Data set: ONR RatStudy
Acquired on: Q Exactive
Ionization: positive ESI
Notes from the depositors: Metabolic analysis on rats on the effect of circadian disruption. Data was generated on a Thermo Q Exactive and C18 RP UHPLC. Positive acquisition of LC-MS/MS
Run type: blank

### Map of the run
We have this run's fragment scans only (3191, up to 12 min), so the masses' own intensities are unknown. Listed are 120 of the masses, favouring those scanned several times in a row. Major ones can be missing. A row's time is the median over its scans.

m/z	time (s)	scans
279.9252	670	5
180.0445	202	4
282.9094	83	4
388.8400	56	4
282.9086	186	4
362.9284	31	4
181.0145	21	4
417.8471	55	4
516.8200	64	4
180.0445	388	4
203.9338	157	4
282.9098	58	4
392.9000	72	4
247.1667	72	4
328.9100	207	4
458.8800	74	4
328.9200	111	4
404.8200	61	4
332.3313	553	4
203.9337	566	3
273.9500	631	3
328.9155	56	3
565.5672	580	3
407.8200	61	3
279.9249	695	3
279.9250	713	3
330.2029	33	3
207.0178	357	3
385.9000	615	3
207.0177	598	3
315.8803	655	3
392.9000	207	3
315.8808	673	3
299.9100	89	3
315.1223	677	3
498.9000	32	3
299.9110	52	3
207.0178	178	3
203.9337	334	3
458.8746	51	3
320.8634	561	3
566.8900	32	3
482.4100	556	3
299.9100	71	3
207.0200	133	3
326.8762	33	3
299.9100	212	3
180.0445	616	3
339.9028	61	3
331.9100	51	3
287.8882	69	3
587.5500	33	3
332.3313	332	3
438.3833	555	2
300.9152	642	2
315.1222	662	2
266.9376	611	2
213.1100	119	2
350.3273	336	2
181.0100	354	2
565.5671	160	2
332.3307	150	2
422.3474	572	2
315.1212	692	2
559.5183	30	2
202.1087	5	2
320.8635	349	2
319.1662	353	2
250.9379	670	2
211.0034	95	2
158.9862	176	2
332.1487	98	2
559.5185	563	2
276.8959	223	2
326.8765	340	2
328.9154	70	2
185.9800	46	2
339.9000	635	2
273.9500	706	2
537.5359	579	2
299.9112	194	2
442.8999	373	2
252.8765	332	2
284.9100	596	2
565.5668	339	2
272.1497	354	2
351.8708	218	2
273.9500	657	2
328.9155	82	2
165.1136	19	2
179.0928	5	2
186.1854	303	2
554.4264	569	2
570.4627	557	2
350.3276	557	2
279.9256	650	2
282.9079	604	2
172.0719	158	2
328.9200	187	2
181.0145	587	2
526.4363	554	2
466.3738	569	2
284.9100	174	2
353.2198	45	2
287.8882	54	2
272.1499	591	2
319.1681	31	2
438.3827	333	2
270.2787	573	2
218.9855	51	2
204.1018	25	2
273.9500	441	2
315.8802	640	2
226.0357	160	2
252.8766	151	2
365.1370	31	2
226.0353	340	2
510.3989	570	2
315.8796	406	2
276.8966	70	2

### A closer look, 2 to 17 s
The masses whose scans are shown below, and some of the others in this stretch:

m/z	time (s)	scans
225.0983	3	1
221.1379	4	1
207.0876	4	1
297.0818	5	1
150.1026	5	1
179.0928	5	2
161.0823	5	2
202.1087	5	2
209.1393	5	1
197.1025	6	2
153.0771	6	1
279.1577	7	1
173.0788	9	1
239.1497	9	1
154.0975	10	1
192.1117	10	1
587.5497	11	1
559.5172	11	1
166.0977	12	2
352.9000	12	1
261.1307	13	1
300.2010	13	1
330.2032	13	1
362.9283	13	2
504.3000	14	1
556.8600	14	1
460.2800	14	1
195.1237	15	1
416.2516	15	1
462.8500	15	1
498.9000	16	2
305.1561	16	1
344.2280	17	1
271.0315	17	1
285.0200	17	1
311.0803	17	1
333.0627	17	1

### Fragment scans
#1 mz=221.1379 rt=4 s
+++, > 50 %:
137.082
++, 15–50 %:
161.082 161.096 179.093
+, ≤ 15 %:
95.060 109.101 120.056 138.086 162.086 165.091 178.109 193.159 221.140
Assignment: Best ion formula, uncertain: C10H21O5+. This ion alone may not settle the call.

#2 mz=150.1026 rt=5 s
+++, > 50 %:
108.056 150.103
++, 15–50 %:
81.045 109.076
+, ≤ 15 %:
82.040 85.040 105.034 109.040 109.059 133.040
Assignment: Ion C8H12N3+, likely [M+H]+ of C8H11N3; structure open. (p = 0.96)

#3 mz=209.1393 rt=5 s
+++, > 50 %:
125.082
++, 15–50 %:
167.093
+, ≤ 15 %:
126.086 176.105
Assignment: Mass differences fit C3H6 to 167.093. Ranked ion formulas (unconfirmed): C10H17N4O+ 0.64.

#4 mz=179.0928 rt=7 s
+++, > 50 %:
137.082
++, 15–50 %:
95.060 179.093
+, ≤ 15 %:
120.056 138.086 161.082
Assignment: Ion formula C8H11N4O+; adduct and structure open. (p = 1.00)

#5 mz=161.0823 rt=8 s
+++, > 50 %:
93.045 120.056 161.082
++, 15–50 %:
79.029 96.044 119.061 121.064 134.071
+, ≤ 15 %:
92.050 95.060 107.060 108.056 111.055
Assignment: Ion formula C8H9N4+; adduct and structure open. (p = 1.00)

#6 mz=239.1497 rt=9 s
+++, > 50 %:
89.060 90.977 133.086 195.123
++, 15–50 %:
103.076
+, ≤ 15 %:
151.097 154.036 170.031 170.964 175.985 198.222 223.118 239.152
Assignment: Tentatively pentaethylene glycol, OCCOCCOCCOCCOCCO or a related isomer (C10H22O6, [M+H]+). (p = 0.58).
Possible structures for C10H22O6 [M+H]+ (probability): pentaethylene glycol, OCCOCCOCCOCCOCCO (0.43); not listed (0.57)

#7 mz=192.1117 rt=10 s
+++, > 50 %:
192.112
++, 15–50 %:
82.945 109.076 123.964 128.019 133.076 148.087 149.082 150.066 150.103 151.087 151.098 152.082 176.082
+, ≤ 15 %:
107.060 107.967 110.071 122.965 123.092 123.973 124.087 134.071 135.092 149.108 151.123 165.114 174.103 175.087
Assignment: Mass differences fit C3H6 to 150.066. Best ion formula, uncertain: C10H14N3O+. The call may need more than this one scan. (p = 0.67)

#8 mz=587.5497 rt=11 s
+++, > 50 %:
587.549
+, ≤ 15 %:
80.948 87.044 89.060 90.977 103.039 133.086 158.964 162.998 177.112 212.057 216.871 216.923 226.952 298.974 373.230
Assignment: Unassigned.

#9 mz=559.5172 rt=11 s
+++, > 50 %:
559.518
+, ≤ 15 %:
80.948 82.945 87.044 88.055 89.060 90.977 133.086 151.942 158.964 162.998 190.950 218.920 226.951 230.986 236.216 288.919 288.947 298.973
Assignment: Reads as inorganic or metal-containing ion. (p = 0.80)

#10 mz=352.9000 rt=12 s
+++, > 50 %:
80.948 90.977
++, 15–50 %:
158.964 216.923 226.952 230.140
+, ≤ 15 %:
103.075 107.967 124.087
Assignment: Reads as inorganic or metal-containing ion. (p = 0.80)

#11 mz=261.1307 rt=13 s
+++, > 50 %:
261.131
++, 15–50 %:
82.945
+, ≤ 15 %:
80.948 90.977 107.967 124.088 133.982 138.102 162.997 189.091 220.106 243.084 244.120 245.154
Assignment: Appears at about the same time as scan 6, and the two masses fit one molecule, C10H22O6, as [M+H]+ there and [M+Na]+ here. So this ion is probably C10H22NaO6+.

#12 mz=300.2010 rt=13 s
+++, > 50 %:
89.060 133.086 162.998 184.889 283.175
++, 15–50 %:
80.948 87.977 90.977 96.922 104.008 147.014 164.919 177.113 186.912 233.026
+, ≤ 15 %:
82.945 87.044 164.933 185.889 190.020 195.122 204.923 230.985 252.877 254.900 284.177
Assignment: Mass differences fit NH3 to 283.175. Likely Hexaethylene glycol, OCCOCCOCCOCCOCCOCCO (C12H26O7, [M+NH4]+). Some main peaks are unassigned, so the spectrum may be mixed.

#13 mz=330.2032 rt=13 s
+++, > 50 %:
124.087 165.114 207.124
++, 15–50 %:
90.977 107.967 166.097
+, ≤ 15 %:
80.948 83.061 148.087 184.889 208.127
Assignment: No annotation.

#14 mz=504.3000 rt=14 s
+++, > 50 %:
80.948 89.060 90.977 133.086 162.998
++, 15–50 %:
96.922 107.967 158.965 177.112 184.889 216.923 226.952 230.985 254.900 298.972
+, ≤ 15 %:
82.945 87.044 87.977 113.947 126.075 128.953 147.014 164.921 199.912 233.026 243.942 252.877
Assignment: Ion formula C21H46NO12+; adduct and structure open. This scan alone may not settle the call. Some main peaks are unassigned, so the spectrum may be mixed.

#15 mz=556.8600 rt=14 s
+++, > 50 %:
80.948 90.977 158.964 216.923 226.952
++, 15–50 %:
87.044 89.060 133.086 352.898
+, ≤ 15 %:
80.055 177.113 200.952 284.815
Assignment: Reads as inorganic or metal-containing ion. (p = 0.80)

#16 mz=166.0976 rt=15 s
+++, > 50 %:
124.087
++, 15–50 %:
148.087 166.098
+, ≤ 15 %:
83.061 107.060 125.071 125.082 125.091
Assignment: Ion formula C8H12N3O+; adduct and structure open. (p = 0.99)

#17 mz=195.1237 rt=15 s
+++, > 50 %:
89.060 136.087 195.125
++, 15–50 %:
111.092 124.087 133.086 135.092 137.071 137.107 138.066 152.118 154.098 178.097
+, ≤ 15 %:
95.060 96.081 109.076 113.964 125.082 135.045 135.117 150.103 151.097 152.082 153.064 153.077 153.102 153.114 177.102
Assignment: Mass differences fit NH3 to 178.097, C2H2O to 153.114, C3H6 to 153.077, HNCO to 152.118. Best ion formula, uncertain: C9H15N4O+. (p = 0.60)

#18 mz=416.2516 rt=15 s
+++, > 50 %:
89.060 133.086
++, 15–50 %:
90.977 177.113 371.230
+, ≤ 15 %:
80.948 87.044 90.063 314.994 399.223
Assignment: Mass differences fit NH3 to 399.223, CH3NO to 371.230. Ion C17H38NO10+, likely [M+NH4]+ of C17H34O10; structure open. (p = 0.89).
Possible structures for C17H34O10 [M+NH4]+ (probability): O=COCCOCCOCCOCCOCCOCCOCCOCCO (in silico) (0.20); not listed (0.80)

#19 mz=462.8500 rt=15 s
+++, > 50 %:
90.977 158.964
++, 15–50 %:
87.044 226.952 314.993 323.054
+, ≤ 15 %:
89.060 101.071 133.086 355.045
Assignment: Probably not a sample metabolite as such: salt cluster ion, C4H8O10Cl2Na6K+. (p = 0.87)

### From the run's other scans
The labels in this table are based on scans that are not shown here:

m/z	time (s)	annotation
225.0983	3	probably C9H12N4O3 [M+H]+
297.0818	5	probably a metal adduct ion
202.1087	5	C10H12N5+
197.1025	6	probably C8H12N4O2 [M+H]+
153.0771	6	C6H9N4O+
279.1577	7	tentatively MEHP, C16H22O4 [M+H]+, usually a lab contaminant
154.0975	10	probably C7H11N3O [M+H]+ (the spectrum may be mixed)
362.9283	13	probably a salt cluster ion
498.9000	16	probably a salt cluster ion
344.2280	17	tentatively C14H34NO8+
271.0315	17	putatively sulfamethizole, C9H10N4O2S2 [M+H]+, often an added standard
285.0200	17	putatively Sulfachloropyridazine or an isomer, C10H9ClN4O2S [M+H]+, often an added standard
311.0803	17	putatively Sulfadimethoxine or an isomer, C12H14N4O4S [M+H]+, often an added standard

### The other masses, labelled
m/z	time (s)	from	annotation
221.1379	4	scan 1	tentatively C10H21O5+
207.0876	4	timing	probably [M+H-H2O]+ of the molecule that gives 225.0983 (C9H12N4O3)
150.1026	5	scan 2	probably C8H11N3 [M+H]+
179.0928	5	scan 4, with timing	probably [M+H-H2O]+ of the molecule that gives 197.1025 (C8H12N4O2)
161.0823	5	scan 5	C8H9N4+
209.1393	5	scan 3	unknown
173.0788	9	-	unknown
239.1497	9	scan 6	tentatively pentaethylene glycol or an isomer, C10H22O6 [M+H]+, usually a lab contaminant
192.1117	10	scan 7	tentatively C10H14N3O+
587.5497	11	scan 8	unknown
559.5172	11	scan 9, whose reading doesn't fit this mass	unknown
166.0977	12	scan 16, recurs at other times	C8H12N3O+ (perhaps background, or a peak's tail)
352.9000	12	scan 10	probably an inorganic or metal-containing ion
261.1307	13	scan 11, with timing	probably [M+Na]+ of the molecule that gives 239.1497 (tentatively pentaethylene glycol or an isomer), usually a lab contaminant
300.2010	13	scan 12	likely Hexaethylene glycol, C12H26O7 [M+NH4]+ (the spectrum may be mixed), usually a lab contaminant
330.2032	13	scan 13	unknown
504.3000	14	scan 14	probably C21H46NO12+ (the spectrum may be mixed)
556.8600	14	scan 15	probably an inorganic or metal-containing ion
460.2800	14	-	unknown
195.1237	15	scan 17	tentatively C9H15N4O+
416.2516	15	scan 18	probably C17H34O10 [M+NH4]+
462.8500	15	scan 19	probably a salt cluster ion
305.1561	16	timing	probably [M+Na]+ of the molecule that gives 300.2010 (likely Hexaethylene glycol), usually a lab contaminant
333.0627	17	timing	probably [M+Na]+ of the molecule that gives 311.0803 (putatively Sulfadimethoxine or an isomer), often an added standard

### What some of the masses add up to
- At 3 s, 2 masses probably come from one molecule, C9H12N4O3: 225.0983 [M+H]+ and 207.0876 [M+H-H2O]+.
- At 6 s, 2 masses probably come from one molecule, C8H12N4O2: 197.1025 [M+H]+ and 179.0928 [M+H-H2O]+.
- At 9 s, 2 masses probably come from one molecule, tentatively pentaethylene glycol or an isomer (C10H22O6), usually a lab contaminant: 239.1497 [M+H]+ and 261.1307 [M+Na]+.
- At 13 s, 2 masses probably come from one molecule, likely Hexaethylene glycol (C12H26O7), usually a lab contaminant: 300.2010 [M+NH4]+ and 305.1561 [M+Na]+.
- At 17 s, 2 masses probably come from one molecule, putatively Sulfadimethoxine or an isomer (C12H14N4O4S), often an added standard: 311.0803 [M+H]+ and 333.0627 [M+Na]+.